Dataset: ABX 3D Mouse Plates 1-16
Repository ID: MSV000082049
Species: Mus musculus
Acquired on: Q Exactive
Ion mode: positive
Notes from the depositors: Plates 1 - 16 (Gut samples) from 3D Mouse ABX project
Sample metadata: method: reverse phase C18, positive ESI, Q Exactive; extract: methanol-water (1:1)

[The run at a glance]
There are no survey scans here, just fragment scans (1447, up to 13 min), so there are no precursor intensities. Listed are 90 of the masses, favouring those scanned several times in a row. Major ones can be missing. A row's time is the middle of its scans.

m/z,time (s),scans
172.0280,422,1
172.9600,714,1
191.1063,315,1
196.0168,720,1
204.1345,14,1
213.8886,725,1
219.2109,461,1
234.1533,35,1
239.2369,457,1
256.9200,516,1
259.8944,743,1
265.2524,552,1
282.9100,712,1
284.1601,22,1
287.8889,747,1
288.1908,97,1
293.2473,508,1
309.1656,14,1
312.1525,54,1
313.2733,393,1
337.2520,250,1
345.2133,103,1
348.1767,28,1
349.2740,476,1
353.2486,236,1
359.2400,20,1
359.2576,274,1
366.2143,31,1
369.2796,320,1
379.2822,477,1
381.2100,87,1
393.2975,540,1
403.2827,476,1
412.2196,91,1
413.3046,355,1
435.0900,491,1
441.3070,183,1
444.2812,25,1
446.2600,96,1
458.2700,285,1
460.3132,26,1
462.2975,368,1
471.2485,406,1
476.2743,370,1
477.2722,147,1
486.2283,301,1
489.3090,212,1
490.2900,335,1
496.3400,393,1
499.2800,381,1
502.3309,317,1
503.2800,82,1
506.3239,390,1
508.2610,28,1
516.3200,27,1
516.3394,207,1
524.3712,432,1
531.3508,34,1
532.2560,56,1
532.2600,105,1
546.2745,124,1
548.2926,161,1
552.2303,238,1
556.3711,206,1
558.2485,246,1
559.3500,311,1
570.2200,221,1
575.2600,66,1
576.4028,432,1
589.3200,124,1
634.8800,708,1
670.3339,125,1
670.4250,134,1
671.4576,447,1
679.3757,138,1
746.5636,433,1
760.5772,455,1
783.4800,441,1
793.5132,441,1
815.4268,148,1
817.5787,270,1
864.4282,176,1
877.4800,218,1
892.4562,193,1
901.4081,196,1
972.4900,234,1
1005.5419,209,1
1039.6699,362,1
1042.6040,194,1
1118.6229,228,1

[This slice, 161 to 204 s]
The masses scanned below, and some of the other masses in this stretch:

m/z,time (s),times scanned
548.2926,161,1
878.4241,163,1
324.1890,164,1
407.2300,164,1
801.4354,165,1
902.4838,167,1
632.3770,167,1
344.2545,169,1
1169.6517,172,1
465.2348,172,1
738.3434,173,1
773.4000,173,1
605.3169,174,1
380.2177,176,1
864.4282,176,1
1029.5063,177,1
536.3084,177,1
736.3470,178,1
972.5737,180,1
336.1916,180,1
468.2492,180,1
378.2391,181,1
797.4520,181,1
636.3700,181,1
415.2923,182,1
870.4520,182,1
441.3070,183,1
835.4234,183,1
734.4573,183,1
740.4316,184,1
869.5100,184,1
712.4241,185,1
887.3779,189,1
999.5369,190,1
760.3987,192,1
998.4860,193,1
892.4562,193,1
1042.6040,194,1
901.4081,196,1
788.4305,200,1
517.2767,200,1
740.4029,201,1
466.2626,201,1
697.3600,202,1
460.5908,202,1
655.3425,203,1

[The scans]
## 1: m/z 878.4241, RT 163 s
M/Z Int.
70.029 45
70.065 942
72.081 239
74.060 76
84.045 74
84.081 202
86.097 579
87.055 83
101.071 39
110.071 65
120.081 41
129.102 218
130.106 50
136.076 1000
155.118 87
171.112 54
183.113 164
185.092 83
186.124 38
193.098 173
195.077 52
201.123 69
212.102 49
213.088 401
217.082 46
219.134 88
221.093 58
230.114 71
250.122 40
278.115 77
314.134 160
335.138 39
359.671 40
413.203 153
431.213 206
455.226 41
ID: Best ion formula, uncertain: C39H60N9O14+.
Peak assignments: m/z 70.029 C3H4NO+; m/z 70.065 C4H8N+; m/z 72.081 C4H10N+; m/z 74.060 C3H8NO+; m/z 84.045 C4H6NO+; m/z 84.081 C5H10N+; m/z 86.097 C5H12N+; m/z 87.055 C3H7N2O+; m/z 110.071 C5H8N3+; m/z 120.081 C8H10N+; m/z 136.076 C8H10NO+; m/z 155.118 C8H15N2O+; m/z 171.112 C8H15N2O2+; m/z 183.113 C9H15N2O2+; m/z 185.092 C8H13N2O3+; m/z 193.098 C10H13N2O2+; m/z 195.077 C9H11N2O3+; m/z 201.123 C9H17N2O3+; m/z 217.082 C8H13N2O5+; m/z 219.134 C9H19N2O4+; m/z 221.093 C11H13N2O3+; m/z 230.114 C9H16N3O4+; m/z 314.134 C13H20N3O6+

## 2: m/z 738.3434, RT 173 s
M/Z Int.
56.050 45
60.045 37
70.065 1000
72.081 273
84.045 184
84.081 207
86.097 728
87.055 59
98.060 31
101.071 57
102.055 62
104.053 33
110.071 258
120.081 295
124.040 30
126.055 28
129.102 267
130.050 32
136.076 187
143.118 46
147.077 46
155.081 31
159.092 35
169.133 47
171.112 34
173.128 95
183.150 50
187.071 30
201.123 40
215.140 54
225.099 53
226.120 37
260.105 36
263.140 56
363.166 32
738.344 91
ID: Best ion formula, uncertain: C34H49N7NaO10+. Another ion of the same compound would help confirm this.
Peak assignments: m/z 56.050 C3H6N+; m/z 70.065 C4H8N+; m/z 72.081 C4H10N+; m/z 84.045 C4H6NO+; m/z 84.081 C5H10N+; m/z 86.097 C5H12N+; m/z 87.055 C3H7N2O+; m/z 101.071 C4H9N2O+; m/z 102.055 C4H8NO2+; m/z 110.071 C5H8N3+; m/z 120.081 C8H10N+; m/z 136.076 C8H10NO+; m/z 143.118 C7H15N2O+; m/z 169.133 C9H17N2O+; m/z 173.128 C8H17N2O2+; m/z 183.150 C10H19N2O+; m/z 201.123 C9H17N2O3+; m/z 225.099 C9H13N4O3+; m/z 263.140 C14H19N2O3+; m/z 738.344 C34H49N7NaO10+ (precursor)

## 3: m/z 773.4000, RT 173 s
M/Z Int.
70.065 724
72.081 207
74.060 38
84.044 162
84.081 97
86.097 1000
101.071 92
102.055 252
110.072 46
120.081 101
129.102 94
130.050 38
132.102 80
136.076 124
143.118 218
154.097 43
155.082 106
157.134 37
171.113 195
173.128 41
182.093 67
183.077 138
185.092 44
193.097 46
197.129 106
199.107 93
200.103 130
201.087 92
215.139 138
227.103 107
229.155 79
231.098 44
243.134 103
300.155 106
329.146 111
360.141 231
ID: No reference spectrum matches. No confident formula. Small ions: 171.113 C8H15N2O2+, 155.082 C7H11N2O2+, 143.118 C7H15N2O+, 136.076 C8H10NO+, 132.102 C6H14NO2+, 120.081 C8H10N+, 102.055 C4H8NO2+, 101.071 C4H9N2O+, 86.097 C5H12N+, 84.081 C5H10N+, 84.044 C4H6NO+, 72.081 C4H10N+, 70.065 C4H8N+. Commonly read as 86.097 (leucine or isoleucine immonium), 84.044 (glutamate or glutamine fragment), 70.065 (proline immonium), though other structures fit.

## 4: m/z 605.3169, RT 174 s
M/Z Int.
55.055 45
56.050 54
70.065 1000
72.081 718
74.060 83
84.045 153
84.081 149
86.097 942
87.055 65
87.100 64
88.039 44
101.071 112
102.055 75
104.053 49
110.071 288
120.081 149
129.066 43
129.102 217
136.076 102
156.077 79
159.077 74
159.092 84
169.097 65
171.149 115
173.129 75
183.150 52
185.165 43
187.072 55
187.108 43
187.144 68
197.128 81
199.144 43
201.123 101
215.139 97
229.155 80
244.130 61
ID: Best ion formula, uncertain: C25H45N6O11+. A better scan would help confirm this.
Peak assignments: m/z 55.055 C4H7+; m/z 56.050 C3H6N+; m/z 70.065 C4H8N+; m/z 72.081 C4H10N+; m/z 74.060 C3H8NO+; m/z 84.045 C4H6NO+; m/z 84.081 C5H10N+; m/z 86.097 C5H12N+; m/z 87.055 C3H7N2O+; m/z 88.039 C3H6NO2+; m/z 101.071 C4H9N2O+; m/z 102.055 C4H8NO2+; m/z 110.071 C5H8N3+; m/z 120.081 C8H10N+; m/z 129.066 C5H9N2O2+; m/z 136.076 C8H10NO+; m/z 156.077 C6H10N3O2+; m/z 159.077 C6H11N2O3+; m/z 159.092 C10H11N2+; m/z 169.097 C8H13N2O2+; m/z 171.149 C9H19N2O+; m/z 173.129 C8H17N2O2+; m/z 183.150 C10H19N2O+; m/z 185.165 C10H21N2O+; m/z 187.108 C8H15N2O3+; m/z 187.144 C9H19N2O2+; m/z 197.128 C10H17N2O2+; m/z 199.144 C10H19N2O2+; m/z 201.123 C9H17N2O3+; m/z 215.139 C10H19N2O3+; m/z 229.155 C11H21N2O3+; m/z 244.130 C10H18N3O4+

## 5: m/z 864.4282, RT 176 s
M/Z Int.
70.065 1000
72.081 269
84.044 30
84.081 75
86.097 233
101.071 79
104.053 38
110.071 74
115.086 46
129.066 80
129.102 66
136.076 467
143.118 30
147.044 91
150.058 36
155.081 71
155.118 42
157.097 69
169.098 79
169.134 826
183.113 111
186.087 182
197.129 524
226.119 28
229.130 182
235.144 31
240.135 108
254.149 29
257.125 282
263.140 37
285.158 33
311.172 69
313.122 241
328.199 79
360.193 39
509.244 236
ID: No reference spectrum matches. No confident formula. Small ions: 169.134 C9H17N2O+, 169.098 C8H13N2O2+, 157.097 C7H13N2O2+, 155.081 C7H11N2O2+, 136.076 C8H10NO+, 129.066 C5H9N2O2+, 110.071 C5H8N3+, 101.071 C4H9N2O+, 86.097 C5H12N+, 84.081 C5H10N+, 72.081 C4H10N+, 70.065 C4H8N+. Commonly read as 136.076 (tyrosine immonium), 86.097 (leucine or isoleucine immonium), 70.065 (proline immonium), though other structures fit.

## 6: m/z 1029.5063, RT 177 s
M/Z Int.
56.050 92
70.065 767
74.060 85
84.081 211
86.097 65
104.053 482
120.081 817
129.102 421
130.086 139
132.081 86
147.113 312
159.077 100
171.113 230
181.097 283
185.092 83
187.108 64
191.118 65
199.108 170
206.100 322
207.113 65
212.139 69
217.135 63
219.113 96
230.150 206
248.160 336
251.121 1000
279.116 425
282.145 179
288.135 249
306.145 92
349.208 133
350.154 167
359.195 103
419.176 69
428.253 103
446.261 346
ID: Best ion formula, uncertain: C48H73N10O13S+.
Peak assignments: m/z 56.050 C3H6N+; m/z 70.065 C4H8N+; m/z 74.060 C3H8NO+; m/z 84.081 C5H10N+; m/z 86.097 C5H12N+; m/z 104.053 C4H10NS+; m/z 120.081 C8H10N+; m/z 130.086 C6H12NO2+; m/z 132.081 C9H10N+; m/z 147.113 C6H15N2O2+; m/z 159.077 C6H11N2O3+; m/z 171.113 C8H15N2O2+; m/z 187.108 C8H15N2O3+; m/z 191.118 C11H15N2O+; m/z 230.150 C10H20N3O3+; m/z 248.160 C10H22N3O4+; m/z 349.208 C14H29N4O6+
Possible structures for C48H72N10O13S [M+H]+ (probability): CSCCC(N)C(=O)NC(Cc1ccccc1)C(=O)NC(C)C(=O)NC(CO)C(=O)NC(Cc1ccccc1)C(=O)N1CCCC1C(=O)NC(C(=O)NC(C(=O)NC(CCCCN)C(=O)O)C(C)O)C(C)O (in silico), p=0.12; other, p=0.88

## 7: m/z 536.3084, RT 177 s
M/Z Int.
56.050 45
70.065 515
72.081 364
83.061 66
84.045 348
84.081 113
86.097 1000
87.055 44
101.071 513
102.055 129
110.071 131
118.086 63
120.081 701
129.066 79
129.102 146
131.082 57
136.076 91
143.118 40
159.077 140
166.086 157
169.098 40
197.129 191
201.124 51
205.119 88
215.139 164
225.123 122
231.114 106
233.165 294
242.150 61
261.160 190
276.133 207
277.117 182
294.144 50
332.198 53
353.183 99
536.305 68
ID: C26H42N5O7+; most likely C26H41N5O7 as [M+H]+. No structure assigned. A better scan would help confirm this.
Peak assignments: m/z 56.050 C3H6N+; m/z 70.065 C4H8N+; m/z 72.081 C4H10N+; m/z 83.061 C4H7N2+; m/z 84.045 C4H6NO+; m/z 84.081 C5H10N+; m/z 86.097 C5H12N+; m/z 87.055 C3H7N2O+; m/z 101.071 C4H9N2O+; m/z 102.055 C4H8NO2+; m/z 110.071 C5H8N3+; m/z 118.086 C5H12NO2+; m/z 120.081 C8H10N+; m/z 129.066 C5H9N2O2+; m/z 131.082 C5H11N2O2+; m/z 136.076 C8H10NO+; m/z 143.118 C7H15N2O+; m/z 159.077 C6H11N2O3+; m/z 166.086 C9H12NO2+; m/z 197.129 C10H17N2O2+; m/z 201.124 C9H17N2O3+; m/z 205.119 C8H17N2O4+; m/z 215.139 C10H19N2O3+; m/z 225.123 C11H17N2O3+; m/z 231.114 C13H15N2O2+; m/z 233.165 C14H21N2O+; m/z 242.150 C11H20N3O3+; m/z 261.160 C15H21N2O2+; m/z 294.144 C14H20N3O4+; m/z 332.198 C18H26N3O3+; m/z 536.305 C26H42N5O7+ (precursor)

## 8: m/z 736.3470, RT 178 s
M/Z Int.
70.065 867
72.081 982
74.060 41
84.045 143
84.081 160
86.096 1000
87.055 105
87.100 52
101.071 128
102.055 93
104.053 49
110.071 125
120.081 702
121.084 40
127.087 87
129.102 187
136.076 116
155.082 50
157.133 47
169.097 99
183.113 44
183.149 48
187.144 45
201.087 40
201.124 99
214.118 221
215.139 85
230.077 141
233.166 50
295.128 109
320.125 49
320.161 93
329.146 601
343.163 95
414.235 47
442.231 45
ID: Best ion formula, uncertain: C33H50N7O12+.
Peak assignments: m/z 70.065 C4H8N+; m/z 72.081 C4H10N+; m/z 74.060 C3H8NO+; m/z 84.045 C4H6NO+; m/z 84.081 C5H10N+; m/z 86.096 C5H12N+; m/z 87.055 C3H7N2O+; m/z 101.071 C4H9N2O+; m/z 102.055 C4H8NO2+; m/z 110.071 C5H8N3+; m/z 120.081 C8H10N+; m/z 127.087 C6H11N2O+; m/z 136.076 C8H10NO+; m/z 155.082 C7H11N2O2+; m/z 157.133 C8H17N2O+; m/z 169.097 C8H13N2O2+; m/z 183.113 C9H15N2O2+; m/z 183.149 C10H19N2O+; m/z 187.144 C9H19N2O2+; m/z 201.124 C9H17N2O3+; m/z 214.118 C9H16N3O3+; m/z 215.139 C10H19N2O3+; m/z 230.077 C8H12N3O5+; m/z 233.166 C14H21N2O+; m/z 295.128 C14H19N2O5+; m/z 320.161 C16H22N3O4+; m/z 343.163 C14H23N4O6+; m/z 442.231 C19H32N5O7+
Possible structures for C33H49N7O12 [M+H]+ (probability): CCC(C)C(NC(=O)C(CC(=O)O)NC(=O)C(CC(N)=O)NC(=O)C(N)C(C)C)C(=O)NC(Cc1ccccc1)C(=O)NC(CCC(=O)O)C(=O)O (in silico), p=0.10; other, p=0.90

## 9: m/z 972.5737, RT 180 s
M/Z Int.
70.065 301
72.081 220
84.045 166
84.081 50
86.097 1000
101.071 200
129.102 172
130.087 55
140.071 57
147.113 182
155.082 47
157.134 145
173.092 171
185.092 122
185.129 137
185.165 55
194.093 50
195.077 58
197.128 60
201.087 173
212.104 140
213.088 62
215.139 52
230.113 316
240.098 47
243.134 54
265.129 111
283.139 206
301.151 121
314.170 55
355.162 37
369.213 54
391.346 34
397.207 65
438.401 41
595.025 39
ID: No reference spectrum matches. No confident formula. Small ions: 173.092 C7H13N2O3+, 157.134 C8H17N2O+, 147.113 C6H15N2O2+, 140.071 C7H10NO2+, 130.087 C6H12NO2+, 101.071 C4H9N2O+, 86.097 C5H12N+, 84.081 C5H10N+, 84.045 C4H6NO+, 72.081 C4H10N+, 70.065 C4H8N+. Commonly read as 86.097 (leucine or isoleucine immonium), 84.045 (glutamate or glutamine fragment), 70.065 (proline immonium), though other structures fit.

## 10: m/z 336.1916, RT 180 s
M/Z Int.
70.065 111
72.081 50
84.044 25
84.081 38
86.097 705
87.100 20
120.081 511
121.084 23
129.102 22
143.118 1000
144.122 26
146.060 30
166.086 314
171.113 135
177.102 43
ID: C17H26N3O4+; most likely C17H25N3O4 as [M+H]+. No structure assigned.
Peak assignments: m/z 70.065 C4H8N+; m/z 72.081 C4H10N+; m/z 86.097 C5H12N+; m/z 120.081 C8H10N+; m/z 143.118 C7H15N2O+; m/z 166.086 C9H12NO2+; m/z 171.113 C8H15N2O2+; m/z 177.102 C10H13N2O+
Possible structures for C17H25N3O4 [M+H]+ (probability): Gly-Ile-Phe, CCC(C)C(NC(=O)CN)C(=O)NC(Cc1ccccc1)C(=O)O, p=0.22; Gly-Leu-Phe, CC(C)CC(NC(=O)CN)C(=O)NC(Cc1ccccc1)C(=O)O, p=0.19; other, p=0.59

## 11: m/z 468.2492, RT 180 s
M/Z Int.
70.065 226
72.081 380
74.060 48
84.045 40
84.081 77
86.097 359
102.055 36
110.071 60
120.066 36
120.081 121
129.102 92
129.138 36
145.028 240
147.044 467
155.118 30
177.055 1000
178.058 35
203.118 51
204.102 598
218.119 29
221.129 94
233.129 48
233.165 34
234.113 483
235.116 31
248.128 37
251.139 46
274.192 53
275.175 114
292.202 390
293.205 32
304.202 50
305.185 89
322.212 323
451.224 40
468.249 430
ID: Tentatively COc1cc(C=CC(=O)N(CCCCN)CCCNC(=O)C=Cc2ccc(O)cc2)ccc1O or a related isomer (C26H33N3O5, [M+H]+).
Peak assignments: m/z 70.065 C4H8N+; m/z 72.081 C4H10N+; m/z 74.060 C3H8NO+; m/z 84.045 C4H6NO+; m/z 84.081 C5H10N+; m/z 86.097 C5H12N+; m/z 110.071 C5H8N3+; m/z 120.081 C8H10N+; m/z 145.028 C9H5O2+; m/z 147.044 C9H7O2+; m/z 177.055 C10H9O3+; m/z 203.118 C12H15N2O+; m/z 204.102 C12H14NO2+; m/z 221.129 C12H17N2O2+; m/z 233.129 C13H17N2O2+; m/z 234.113 C13H16NO3+; m/z 251.139 C13H19N2O3+; m/z 274.192 C16H24N3O+; m/z 275.175 C16H23N2O2+; m/z 292.202 C16H26N3O2+; m/z 304.202 C17H26N3O2+; m/z 305.185 C17H25N2O3+; m/z 322.212 C17H28N3O3+; m/z 451.224 C26H31N2O5+; m/z 468.249 C26H34N3O5+ (precursor)
Possible structures for C26H33N3O5 [M+H]+ (probability): COc1cc(C=CC(=O)N(CCCCN)CCCNC(=O)C=Cc2ccc(O)cc2)ccc1O, p=0.24; COc1cc(C=CC(=O)NCCCCNCCCNC(=O)C=Cc2ccc(O)cc2)ccc1O, p=0.08; COc1cc(C=CC(=O)NCCCCN(CCCN)C(=O)C=Cc2ccc(O)cc2)ccc1O, p=0.03; other, p=0.65

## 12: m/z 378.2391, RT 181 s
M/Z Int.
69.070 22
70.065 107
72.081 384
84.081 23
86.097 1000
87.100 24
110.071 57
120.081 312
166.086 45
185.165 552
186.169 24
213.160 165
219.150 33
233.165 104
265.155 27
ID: C20H32N3O4+; most likely C20H31N3O4 as [M+H]+. No structure assigned. Likely class: Polypeptides.
Peak assignments: m/z 70.065 C4H8N+; m/z 72.081 C4H10N+; m/z 86.097 C5H12N+; m/z 110.071 C5H8N3+; m/z 120.081 C8H10N+; m/z 166.086 C9H12NO2+; m/z 185.165 C10H21N2O+; m/z 213.160 C11H21N2O2+; m/z 233.165 C14H21N2O+
Possible structures for C20H31N3O4 [M+H]+ (probability): Val-Leu-Phe, CC(C)CC(NC(=O)C(N)C(C)C)C(=O)NC(Cc1ccccc1)C(=O)O, p=0.19; Val-Ile-Phe, CCC(C)C(NC(=O)C(N)C(C)C)C(=O)NC(Cc1ccccc1)C(=O)O, p=0.08; other, p=0.73

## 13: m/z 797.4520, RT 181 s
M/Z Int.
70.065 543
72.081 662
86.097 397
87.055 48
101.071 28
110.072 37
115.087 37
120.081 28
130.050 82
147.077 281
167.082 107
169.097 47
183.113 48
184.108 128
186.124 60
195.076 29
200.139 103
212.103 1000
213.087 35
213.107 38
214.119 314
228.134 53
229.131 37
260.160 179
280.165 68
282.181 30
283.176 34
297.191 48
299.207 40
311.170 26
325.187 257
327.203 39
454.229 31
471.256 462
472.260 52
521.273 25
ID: C35H61N10O11+; most likely C35H60N10O11 as [M+H]+. No structure assigned. Likely class: Polypeptides.
Peak assignments: m/z 70.065 C4H8N+; m/z 72.081 C4H10N+; m/z 86.097 C5H12N+; m/z 87.055 C3H7N2O+; m/z 130.050 C5H8NO3+; m/z 147.077 C5H11N2O3+; m/z 167.082 C8H11N2O2+; m/z 169.097 C8H13N2O2+; m/z 183.113 C9H15N2O2+; m/z 184.108 C8H14N3O2+; m/z 186.124 C8H16N3O2+; m/z 200.139 C9H18N3O2+; m/z 212.103 C9H14N3O3+; m/z 214.119 C9H16N3O3+; m/z 228.134 C10H18N3O3+; m/z 260.160 C11H22N3O4+; m/z 280.165 C14H22N3O3+; m/z 299.207 C14H27N4O3+

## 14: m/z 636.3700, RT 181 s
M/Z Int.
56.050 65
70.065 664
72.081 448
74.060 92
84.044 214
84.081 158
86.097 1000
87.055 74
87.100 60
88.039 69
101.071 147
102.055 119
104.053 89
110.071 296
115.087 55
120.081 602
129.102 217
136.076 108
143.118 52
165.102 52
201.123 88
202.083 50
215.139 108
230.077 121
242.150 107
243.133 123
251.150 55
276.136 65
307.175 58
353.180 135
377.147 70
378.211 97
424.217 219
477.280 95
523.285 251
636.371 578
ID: Tentatively CCC(C)C(NC(=O)C(NC(=O)C(C)NC(=O)C(C)N)C(C)C)C(=O)NC(CCC(N)=O)C(=O)NC(CC(C)C)C(=O)O or a related isomer (C28H51N7O8, [M+Na]+). Another ion of the same compound would help confirm this.
Peak assignments: m/z 56.050 C3H6N+; m/z 70.065 C4H8N+; m/z 72.081 C4H10N+; m/z 74.060 C3H8NO+; m/z 84.044 C4H6NO+; m/z 84.081 C5H10N+; m/z 86.097 C5H12N+; m/z 87.055 C3H7N2O+; m/z 88.039 C3H6NO2+; m/z 101.071 C4H9N2O+; m/z 102.055 C4H8NO2+; m/z 110.071 C5H8N3+; m/z 115.087 C5H11N2O+; m/z 120.081 C8H10N+; m/z 136.076 C8H10NO+; m/z 143.118 C7H15N2O+; m/z 165.102 C9H13N2O+; m/z 201.123 C9H17N2O3+; m/z 202.083 C7H12N3O4+; m/z 215.139 C10H19N2O3+; m/z 242.150 C11H20N3O3+; m/z 477.280 C21H38N6NaO5+; m/z 523.285 C22H40N6NaO7+; m/z 636.371 C28H51N7NaO8+ (precursor)

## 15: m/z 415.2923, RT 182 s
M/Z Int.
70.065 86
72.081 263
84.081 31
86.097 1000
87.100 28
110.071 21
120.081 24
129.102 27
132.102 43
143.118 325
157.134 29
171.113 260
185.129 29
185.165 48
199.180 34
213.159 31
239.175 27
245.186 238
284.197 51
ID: Tentatively CC(C)CC(NC(=O)C(CC(C)C)NC(=O)C(NC(=O)C(C)N)C(C)C)C(=O)O or a related isomer (C20H38N4O5, [M+H]+).
Peak assignments: m/z 70.065 C4H8N+; m/z 72.081 C4H10N+; m/z 86.097 C5H12N+; m/z 132.102 C6H14NO2+; m/z 143.118 C7H15N2O+; m/z 171.113 C8H15N2O2+; m/z 185.165 C10H21N2O+; m/z 245.186 C12H25N2O3+; m/z 284.197 C14H26N3O3+

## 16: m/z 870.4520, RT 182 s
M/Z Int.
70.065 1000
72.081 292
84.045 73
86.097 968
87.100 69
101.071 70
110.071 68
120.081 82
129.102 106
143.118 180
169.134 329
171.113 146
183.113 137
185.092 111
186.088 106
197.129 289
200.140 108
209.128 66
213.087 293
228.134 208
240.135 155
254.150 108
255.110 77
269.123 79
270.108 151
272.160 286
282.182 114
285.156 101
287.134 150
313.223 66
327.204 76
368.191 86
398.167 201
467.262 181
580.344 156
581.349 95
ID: Best ion formula, uncertain: C38H64N9O14+.
Peak assignments: m/z 70.065 C4H8N+; m/z 72.081 C4H10N+; m/z 84.045 C4H6NO+; m/z 86.097 C5H12N+; m/z 101.071 C4H9N2O+; m/z 110.071 C5H8N3+; m/z 120.081 C8H10N+; m/z 143.118 C7H15N2O+; m/z 169.134 C9H17N2O+; m/z 171.113 C8H15N2O2+; m/z 183.113 C9H15N2O2+; m/z 185.092 C8H13N2O3+; m/z 186.088 C7H12N3O3+; m/z 197.129 C10H17N2O2+; m/z 200.140 C9H18N3O2+; m/z 209.128 C11H17N2O2+; m/z 213.087 C9H13N2O4+; m/z 228.134 C10H18N3O3+; m/z 240.135 C11H18N3O3+; m/z 254.150 C12H20N3O3+; m/z 269.123 C10H21O8+; m/z 272.160 C12H22N3O4+; m/z 282.182 C14H24N3O3+; m/z 368.191 C15H30NO9+

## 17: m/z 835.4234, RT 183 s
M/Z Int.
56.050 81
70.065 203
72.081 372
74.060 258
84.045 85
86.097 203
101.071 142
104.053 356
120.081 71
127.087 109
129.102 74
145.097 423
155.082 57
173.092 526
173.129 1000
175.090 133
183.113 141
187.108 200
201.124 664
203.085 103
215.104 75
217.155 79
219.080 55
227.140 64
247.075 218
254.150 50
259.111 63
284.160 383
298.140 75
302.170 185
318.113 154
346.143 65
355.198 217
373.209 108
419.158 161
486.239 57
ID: Best ion formula, uncertain: C35H63N8O13S+.
Peak assignments: m/z 56.050 C3H6N+; m/z 70.065 C4H8N+; m/z 72.081 C4H10N+; m/z 74.060 C3H8NO+; m/z 84.045 C4H6NO+; m/z 86.097 C5H12N+; m/z 101.071 C4H9N2O+; m/z 104.053 C4H10NS+; m/z 120.081 C8H10N+; m/z 127.087 C6H11N2O+; m/z 145.097 C6H13N2O2+; m/z 155.082 C7H11N2O2+; m/z 173.092 C7H13N2O3+; m/z 173.129 C8H17N2O2+; m/z 175.090 C7H15N2OS+; m/z 183.113 C9H15N2O2+; m/z 187.108 C8H15N2O3+; m/z 201.124 C9H17N2O3+; m/z 217.155 C10H21N2O3+; m/z 254.150 C12H20N3O3+; m/z 284.160 C13H22N3O4+; m/z 298.140 C13H20N3O5+; m/z 302.170 C13H24N3O5+
Possible structures for C35H62N8O13S [M+H]+ (probability): CSCCC(NC(=O)C(C)NC(=O)C(NC(=O)C(NC(=O)C(N)C(C)O)C(C)C)C(C)O)C(=O)NC(CC(=O)O)C(=O)NC(C(=O)NC(C(=O)O)C(C)C)C(C)C (in silico), p=0.13; other, p=0.87

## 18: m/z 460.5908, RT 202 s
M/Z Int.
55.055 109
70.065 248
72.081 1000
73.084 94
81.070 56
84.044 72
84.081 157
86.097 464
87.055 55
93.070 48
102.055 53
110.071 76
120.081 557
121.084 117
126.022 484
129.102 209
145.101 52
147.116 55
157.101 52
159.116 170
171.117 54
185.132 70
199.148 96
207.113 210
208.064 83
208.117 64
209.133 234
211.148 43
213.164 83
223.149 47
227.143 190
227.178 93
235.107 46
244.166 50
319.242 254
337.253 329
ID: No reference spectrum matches. No confident formula. Small ions: 171.117 C13H15+, 159.116 C12H15+, 157.101 C12H13+, 145.101 C11H13+, 120.081 C8H10N+, 110.071 C5H8N3+, 102.055 C4H8NO2+, 87.055 C3H7N2O+, 86.097 C5H12N+, 84.081 C5H10N+, 84.044 C4H6NO+, 81.070 C6H9+, 72.081 C4H10N+, 70.065 C4H8N+, 55.055 C4H7+. Commonly read as 120.081 (phenylalanine immonium), 86.097 (leucine or isoleucine immonium), 84.081 (lysine or pipecolate immonium), though other structures fit.

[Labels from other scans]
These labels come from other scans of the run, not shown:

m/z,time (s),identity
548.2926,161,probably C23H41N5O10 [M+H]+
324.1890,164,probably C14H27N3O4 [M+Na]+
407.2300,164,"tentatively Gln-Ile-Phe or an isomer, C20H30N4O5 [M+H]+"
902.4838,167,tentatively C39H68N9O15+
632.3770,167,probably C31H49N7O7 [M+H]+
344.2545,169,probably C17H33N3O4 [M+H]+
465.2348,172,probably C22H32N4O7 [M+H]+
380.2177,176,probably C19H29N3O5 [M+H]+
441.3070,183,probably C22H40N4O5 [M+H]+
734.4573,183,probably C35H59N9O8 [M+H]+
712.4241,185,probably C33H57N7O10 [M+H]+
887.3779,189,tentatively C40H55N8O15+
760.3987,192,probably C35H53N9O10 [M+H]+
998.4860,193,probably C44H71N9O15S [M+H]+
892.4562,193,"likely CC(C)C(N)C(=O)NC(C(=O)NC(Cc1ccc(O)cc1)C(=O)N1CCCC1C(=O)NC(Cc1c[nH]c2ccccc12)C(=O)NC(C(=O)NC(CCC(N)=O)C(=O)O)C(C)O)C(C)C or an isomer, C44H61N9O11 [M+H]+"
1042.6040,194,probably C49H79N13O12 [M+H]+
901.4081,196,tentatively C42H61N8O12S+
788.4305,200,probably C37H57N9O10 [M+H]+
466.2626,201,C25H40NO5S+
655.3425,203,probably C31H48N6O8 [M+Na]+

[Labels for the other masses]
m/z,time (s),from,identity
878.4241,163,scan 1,tentatively C39H60N9O14+
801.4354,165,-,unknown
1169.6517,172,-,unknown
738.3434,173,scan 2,tentatively C34H49N7NaO10+
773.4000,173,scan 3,unknown
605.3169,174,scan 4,tentatively C25H45N6O11+
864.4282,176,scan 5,unknown
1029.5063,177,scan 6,tentatively C48H73N10O13S+
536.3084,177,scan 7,probably C26H41N5O7 [M+H]+
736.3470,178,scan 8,tentatively C33H50N7O12+
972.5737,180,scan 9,unknown
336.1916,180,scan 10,probably C17H25N3O4 [M+H]+
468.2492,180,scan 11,"tentatively COc1cc(C=CC(=O)N(CCCCN)CCCNC(=O)C=Cc2ccc(O)cc2)ccc1O or an isomer, C26H33N3O5 [M+H]+"
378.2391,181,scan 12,probably C20H31N3O4 [M+H]+
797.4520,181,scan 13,probably C35H60N10O11 [M+H]+
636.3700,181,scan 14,"tentatively CCC(C)C(NC(=O)C(NC(=O)C(C)NC(=O)C(C)N)C(C)C)C(=O)NC(CCC(N)=O)C(=O)NC(CC(C)C)C(=O)O or an isomer, C28H51N7O8 [M+Na]+"
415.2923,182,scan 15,"tentatively CC(C)CC(NC(=O)C(CC(C)C)NC(=O)C(NC(=O)C(C)N)C(C)C)C(=O)O or an isomer, C20H38N4O5 [M+H]+"
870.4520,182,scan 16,tentatively C38H64N9O14+
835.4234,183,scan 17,tentatively C35H63N8O13S+
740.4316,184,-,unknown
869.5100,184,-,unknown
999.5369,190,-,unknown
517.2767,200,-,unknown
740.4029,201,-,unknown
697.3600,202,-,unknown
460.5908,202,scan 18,unknown